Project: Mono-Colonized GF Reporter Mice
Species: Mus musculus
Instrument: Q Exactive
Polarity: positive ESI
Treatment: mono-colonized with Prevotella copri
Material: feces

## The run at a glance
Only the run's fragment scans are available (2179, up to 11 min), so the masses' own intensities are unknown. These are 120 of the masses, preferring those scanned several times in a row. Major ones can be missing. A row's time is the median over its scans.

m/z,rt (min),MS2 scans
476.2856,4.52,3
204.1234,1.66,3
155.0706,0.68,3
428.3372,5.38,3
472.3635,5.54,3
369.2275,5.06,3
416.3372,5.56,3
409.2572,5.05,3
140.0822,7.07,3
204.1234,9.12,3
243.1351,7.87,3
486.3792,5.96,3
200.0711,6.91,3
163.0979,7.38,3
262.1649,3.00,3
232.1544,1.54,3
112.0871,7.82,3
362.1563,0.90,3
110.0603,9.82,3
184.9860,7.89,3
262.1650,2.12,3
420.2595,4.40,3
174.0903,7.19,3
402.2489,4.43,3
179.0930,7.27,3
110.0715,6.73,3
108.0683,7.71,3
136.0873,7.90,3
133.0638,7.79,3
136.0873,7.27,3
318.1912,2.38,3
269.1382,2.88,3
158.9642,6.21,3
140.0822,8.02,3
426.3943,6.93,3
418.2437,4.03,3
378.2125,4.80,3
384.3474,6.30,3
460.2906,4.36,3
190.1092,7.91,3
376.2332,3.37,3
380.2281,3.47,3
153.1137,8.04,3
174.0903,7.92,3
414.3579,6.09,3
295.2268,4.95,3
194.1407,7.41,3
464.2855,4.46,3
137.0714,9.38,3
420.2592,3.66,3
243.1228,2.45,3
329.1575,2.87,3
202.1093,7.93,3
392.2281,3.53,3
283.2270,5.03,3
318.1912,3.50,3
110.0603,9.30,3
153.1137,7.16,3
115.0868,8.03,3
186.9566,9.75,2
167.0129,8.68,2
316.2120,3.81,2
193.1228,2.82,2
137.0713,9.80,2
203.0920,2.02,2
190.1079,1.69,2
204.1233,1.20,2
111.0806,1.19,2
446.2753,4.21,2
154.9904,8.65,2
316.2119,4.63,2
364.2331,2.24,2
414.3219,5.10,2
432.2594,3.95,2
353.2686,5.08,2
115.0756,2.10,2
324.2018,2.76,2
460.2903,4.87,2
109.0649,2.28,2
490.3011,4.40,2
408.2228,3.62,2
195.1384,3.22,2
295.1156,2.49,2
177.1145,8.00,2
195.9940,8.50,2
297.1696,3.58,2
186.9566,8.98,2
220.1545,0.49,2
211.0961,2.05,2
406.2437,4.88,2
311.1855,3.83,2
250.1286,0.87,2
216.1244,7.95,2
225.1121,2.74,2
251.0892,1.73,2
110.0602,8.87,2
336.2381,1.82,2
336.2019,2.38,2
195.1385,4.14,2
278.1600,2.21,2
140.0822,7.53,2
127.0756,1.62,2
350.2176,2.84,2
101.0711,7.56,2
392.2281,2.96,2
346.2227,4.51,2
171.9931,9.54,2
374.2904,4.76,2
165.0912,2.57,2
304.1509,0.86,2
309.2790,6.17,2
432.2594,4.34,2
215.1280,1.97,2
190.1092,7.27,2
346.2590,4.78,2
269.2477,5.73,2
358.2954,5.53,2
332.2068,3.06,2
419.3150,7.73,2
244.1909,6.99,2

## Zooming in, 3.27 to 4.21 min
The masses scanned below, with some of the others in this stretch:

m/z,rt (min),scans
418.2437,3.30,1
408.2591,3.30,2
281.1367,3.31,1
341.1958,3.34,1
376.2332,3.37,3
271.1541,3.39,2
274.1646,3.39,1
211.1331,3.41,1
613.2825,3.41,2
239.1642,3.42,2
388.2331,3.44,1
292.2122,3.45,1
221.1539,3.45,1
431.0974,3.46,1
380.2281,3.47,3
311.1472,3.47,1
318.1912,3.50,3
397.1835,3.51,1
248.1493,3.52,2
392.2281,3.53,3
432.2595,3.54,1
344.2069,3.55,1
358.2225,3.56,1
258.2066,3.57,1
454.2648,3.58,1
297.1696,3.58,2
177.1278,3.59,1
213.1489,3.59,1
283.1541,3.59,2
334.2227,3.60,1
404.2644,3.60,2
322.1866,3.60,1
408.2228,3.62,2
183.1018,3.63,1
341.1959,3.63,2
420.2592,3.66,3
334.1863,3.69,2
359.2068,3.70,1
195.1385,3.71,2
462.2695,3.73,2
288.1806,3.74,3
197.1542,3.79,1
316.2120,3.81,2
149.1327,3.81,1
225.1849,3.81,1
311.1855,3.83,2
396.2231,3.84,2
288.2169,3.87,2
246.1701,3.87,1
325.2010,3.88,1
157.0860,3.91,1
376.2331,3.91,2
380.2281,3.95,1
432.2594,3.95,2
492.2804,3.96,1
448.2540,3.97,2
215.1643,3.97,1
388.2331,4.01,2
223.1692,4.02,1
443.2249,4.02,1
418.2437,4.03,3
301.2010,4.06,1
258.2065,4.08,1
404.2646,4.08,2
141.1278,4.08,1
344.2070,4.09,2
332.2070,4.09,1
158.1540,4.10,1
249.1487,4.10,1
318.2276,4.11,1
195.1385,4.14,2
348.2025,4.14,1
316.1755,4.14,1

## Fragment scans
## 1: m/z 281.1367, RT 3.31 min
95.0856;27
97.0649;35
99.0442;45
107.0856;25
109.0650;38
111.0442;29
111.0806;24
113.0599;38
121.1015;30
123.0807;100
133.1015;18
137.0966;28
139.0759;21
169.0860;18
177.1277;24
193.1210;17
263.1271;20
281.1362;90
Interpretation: Ion formula C13H22NaO5+; adduct and structure open. Another ion of the same compound would help confirm this.

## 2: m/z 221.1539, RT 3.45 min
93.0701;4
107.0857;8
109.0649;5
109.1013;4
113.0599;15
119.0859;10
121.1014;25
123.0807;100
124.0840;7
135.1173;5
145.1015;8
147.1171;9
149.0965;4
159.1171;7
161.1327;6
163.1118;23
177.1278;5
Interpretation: Ion formula C14H21O2+; adduct and structure open.

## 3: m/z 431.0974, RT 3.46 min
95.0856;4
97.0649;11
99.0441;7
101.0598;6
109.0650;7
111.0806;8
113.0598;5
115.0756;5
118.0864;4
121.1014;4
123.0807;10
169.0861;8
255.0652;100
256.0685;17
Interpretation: C21H19O10+; most likely C21H18O10 as [M+H]+. No structure assigned.

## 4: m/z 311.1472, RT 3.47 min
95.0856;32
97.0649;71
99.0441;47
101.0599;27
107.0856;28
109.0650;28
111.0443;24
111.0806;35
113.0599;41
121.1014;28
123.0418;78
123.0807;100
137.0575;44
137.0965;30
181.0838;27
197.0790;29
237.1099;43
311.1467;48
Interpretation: Tentative composition C14H24NaO6+.

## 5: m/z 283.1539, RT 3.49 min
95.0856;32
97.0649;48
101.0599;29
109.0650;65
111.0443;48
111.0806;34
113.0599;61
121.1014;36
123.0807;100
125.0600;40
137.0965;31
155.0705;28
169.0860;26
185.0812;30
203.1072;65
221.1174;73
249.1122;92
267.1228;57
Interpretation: C15H23O5+; most likely C15H22O5 as [M+H]+. No structure assigned.

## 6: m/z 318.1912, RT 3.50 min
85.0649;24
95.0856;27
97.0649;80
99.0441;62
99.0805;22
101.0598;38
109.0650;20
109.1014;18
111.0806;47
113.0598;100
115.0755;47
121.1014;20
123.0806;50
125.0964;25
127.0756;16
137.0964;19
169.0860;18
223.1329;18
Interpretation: C15H28NO6+; most likely C15H24O6 as [M+NH4]+. No structure assigned.

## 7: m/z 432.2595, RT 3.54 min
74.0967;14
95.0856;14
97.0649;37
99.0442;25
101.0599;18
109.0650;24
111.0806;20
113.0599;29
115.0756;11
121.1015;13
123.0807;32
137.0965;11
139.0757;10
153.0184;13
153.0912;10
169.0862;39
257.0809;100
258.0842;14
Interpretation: C21H38NO8+; most likely C21H34O8 as [M+NH4]+. No structure assigned. This scan alone may not settle the call.

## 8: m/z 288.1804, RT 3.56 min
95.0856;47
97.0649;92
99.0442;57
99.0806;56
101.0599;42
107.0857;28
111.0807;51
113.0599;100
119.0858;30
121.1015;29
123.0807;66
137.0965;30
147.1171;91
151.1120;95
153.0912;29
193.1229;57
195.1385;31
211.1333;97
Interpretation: C14H26NO5+; most likely C14H22O5 as [M+NH4]+. No structure assigned. This scan alone may not settle the call.

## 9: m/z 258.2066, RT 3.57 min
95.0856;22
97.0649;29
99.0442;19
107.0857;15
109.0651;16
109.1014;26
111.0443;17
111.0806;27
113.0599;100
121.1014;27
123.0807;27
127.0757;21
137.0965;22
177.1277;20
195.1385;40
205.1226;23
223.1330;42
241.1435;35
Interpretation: C14H28NO3+; most likely C14H24O3 as [M+NH4]+. No structure assigned.

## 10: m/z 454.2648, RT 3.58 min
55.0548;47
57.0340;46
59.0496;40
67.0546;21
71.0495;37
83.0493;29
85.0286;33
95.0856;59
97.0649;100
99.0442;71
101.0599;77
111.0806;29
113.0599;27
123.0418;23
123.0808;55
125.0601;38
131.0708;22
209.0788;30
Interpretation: C20H40NO10+; most likely C20H36O10 as [M+NH4]+. No structure assigned.

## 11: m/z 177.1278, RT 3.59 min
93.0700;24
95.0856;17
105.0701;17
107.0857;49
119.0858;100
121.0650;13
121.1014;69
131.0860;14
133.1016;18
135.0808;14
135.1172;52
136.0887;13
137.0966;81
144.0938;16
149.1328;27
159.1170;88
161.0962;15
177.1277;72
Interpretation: Ion formula C12H17O+; adduct and structure open.

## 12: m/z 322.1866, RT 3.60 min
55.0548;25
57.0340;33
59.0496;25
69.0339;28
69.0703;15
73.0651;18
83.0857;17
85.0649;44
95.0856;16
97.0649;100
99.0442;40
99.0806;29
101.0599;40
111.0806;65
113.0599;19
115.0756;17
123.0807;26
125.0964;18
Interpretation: C14H28NO7+; most likely C14H24O7 as [M+NH4]+. No structure assigned.

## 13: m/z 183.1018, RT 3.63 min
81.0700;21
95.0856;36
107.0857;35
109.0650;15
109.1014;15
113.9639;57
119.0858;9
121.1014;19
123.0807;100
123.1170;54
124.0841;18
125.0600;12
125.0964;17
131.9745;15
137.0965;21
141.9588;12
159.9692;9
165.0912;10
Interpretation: Mass differences fit H2O to 165.0912, C2H2O3 to 109.1014. C10H15O3+; most likely C10H14O3 as [M+H]+. No structure assigned.

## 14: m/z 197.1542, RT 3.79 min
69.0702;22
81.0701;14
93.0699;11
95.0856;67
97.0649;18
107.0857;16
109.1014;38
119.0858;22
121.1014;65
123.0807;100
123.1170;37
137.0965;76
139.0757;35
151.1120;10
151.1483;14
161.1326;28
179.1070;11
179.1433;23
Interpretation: Ion formula C12H21O2+; adduct and structure open.

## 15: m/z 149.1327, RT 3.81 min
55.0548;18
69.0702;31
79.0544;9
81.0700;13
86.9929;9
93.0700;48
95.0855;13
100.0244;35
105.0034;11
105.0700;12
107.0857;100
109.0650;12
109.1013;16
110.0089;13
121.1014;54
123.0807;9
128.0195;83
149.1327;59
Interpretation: Ion formula C11H17+; adduct and structure open.

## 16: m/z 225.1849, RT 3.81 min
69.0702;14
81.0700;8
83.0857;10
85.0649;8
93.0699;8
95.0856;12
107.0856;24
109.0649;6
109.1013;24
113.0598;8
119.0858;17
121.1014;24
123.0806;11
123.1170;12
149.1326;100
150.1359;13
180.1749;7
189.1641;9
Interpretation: C14H25O2+; most likely C14H24O2 as [M+H]+. No structure assigned.

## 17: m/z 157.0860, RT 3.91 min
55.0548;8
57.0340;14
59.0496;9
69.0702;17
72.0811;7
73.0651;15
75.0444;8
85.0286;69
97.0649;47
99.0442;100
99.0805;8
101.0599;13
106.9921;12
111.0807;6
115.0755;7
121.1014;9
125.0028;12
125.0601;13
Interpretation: Ion formula C8H13O3+; adduct and structure open.

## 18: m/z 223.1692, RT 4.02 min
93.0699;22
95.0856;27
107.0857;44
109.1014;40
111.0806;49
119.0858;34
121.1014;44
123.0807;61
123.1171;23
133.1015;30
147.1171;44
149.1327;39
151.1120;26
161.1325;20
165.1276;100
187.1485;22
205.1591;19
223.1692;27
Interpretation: Ion formula C14H23O2+; adduct and structure open.

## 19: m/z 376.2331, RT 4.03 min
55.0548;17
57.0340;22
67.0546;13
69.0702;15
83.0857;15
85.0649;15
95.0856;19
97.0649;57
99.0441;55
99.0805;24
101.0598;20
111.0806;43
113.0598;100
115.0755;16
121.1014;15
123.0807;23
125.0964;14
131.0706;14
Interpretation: C18H34NO7+; most likely C18H30O7 as [M+NH4]+. No structure assigned.

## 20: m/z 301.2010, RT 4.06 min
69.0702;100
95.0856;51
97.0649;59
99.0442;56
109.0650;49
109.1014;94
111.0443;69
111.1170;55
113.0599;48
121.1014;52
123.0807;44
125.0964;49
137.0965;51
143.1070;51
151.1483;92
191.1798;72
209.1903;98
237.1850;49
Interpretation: Ion formula C16H29O5+; adduct and structure open.

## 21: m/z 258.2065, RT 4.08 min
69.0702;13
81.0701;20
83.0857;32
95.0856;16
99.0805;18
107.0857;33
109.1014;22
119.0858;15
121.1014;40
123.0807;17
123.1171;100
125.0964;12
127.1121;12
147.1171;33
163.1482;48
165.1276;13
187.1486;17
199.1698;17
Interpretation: Ion formula C14H28NO3+; adduct and structure open.

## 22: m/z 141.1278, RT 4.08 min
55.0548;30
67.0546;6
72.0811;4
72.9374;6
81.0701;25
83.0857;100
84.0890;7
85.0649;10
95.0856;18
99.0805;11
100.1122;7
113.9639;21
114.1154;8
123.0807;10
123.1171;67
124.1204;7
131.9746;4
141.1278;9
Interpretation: Ion formula C9H17O+; adduct and structure open.

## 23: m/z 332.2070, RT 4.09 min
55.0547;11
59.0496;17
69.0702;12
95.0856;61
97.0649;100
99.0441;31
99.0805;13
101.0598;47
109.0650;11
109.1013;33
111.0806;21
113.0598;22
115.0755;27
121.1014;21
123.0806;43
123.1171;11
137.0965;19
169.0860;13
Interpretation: Ion formula C16H30NO6+; adduct and structure open.

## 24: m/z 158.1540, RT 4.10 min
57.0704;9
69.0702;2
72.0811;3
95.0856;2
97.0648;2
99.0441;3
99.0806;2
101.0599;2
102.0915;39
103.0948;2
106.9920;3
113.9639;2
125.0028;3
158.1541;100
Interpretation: Ion formula C9H20NO+; adduct and structure open.

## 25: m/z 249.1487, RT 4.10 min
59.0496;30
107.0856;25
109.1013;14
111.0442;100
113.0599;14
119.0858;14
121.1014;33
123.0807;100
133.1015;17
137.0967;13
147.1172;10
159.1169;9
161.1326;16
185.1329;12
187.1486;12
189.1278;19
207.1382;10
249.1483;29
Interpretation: Ion formula C15H21O3+; adduct and structure open.

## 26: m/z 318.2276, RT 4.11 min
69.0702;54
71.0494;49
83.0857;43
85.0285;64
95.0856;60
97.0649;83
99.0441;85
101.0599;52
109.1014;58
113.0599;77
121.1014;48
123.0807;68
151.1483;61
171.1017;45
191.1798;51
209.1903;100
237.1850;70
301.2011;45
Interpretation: Ion formula C16H32NO5+; adduct and structure open.

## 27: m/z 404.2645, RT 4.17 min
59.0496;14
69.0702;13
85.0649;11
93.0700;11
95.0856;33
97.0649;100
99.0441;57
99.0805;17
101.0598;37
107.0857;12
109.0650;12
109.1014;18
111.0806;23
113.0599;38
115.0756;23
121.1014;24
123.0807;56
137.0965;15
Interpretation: C20H38NO7+; most likely C20H34O7 as [M+NH4]+. No structure assigned.

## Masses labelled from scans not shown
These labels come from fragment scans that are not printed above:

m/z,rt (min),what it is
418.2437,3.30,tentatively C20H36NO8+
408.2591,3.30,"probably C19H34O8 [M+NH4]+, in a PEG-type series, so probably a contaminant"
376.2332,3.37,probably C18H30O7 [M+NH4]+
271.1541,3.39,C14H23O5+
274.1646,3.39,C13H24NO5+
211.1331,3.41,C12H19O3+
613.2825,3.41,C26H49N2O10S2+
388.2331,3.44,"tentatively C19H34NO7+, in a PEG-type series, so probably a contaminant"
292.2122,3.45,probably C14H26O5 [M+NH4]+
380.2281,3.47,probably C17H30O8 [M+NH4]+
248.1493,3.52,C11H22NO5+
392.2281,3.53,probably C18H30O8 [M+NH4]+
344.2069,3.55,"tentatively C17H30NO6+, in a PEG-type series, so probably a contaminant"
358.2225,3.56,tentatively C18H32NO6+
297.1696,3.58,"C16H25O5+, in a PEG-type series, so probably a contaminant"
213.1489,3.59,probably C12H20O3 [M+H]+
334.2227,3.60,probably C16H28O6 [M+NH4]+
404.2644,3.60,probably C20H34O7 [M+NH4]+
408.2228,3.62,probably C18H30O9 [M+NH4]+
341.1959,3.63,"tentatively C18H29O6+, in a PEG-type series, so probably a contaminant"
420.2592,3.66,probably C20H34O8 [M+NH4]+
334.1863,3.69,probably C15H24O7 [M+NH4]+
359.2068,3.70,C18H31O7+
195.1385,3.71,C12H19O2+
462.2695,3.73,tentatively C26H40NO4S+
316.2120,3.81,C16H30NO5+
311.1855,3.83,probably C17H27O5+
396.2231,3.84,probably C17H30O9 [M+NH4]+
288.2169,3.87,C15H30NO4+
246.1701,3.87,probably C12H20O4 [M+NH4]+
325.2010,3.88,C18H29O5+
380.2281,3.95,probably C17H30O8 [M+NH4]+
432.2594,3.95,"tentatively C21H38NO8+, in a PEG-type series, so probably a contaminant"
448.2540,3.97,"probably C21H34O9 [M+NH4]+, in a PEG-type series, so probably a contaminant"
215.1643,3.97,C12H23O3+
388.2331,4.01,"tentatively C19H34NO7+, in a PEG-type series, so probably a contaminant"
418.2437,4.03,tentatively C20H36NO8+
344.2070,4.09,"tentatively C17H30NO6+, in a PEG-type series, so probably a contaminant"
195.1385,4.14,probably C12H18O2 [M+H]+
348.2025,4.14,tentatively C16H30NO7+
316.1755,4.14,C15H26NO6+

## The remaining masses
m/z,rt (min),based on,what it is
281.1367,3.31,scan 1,probably C13H22NaO5+
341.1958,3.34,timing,probably [M+H-H2O]+ of the molecule that gives 376.2332 (C18H30O7)
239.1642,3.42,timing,probably [M+H-2H2O]+ of the molecule that gives 292.2122 (C14H26O5)
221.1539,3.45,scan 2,C14H21O2+
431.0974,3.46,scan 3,probably C21H18O10 [M+H]+
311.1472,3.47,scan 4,tentatively C14H24NaO6+
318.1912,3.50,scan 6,probably C15H24O6 [M+NH4]+
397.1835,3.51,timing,probably [M+Na]+ of the molecule that gives 392.2281 (C18H30O8)
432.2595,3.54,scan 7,"probably C21H34O8 [M+NH4]+, in a PEG-type series, so probably a contaminant"
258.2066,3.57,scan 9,probably C14H24O3 [M+NH4]+
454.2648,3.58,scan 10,probably C20H36O10 [M+NH4]+
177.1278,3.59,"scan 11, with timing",probably [M+H-2H2O]+ of the molecule that gives 213.1489 (C12H20O3)
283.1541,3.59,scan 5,probably C15H22O5 [M+H]+
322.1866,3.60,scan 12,probably C14H24O7 [M+NH4]+
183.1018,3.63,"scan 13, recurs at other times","probably C10H14O3 [M+H]+ (perhaps background, or a peak's tail)"
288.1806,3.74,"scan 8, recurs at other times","probably C14H22O5 [M+NH4]+ (perhaps background, or a peak's tail)"
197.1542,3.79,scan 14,C12H21O2+
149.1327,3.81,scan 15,C11H17+
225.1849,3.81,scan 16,probably C14H24O2 [M+H]+
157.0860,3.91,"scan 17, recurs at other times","C8H13O3+ (perhaps background, or a peak's tail)"
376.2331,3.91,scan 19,probably C18H30O7 [M+NH4]+
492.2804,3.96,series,"probably an ethoxylated polymer, one of a series with steps of C2H4O"
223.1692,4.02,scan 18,C14H23O2+
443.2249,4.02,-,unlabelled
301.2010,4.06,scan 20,C16H29O5+
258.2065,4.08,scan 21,C14H28NO3+
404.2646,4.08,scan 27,probably C20H34O7 [M+NH4]+
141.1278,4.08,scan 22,C9H17O+
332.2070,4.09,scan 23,C16H30NO6+
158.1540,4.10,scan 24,C9H20NO+
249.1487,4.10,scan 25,C15H21O3+
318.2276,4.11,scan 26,C16H32NO5+

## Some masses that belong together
- At 3.37 min, 2 masses probably come from one molecule, C18H30O7: 376.2332 [M+NH4]+ and 341.1958 [M+H-H2O]+.
- At 3.45 min, 2 masses probably come from one molecule, C14H26O5: 292.2122 [M+NH4]+ and 239.1642 [M+H-2H2O]+.
- At 3.53 min, 2 masses probably come from one molecule, C18H30O8: 392.2281 [M+NH4]+ and 397.1835 [M+Na]+.
- At 3.59 min, 2 masses probably come from one molecule, C12H20O3: 213.1489 [M+H]+ and 177.1278 [M+H-2H2O]+.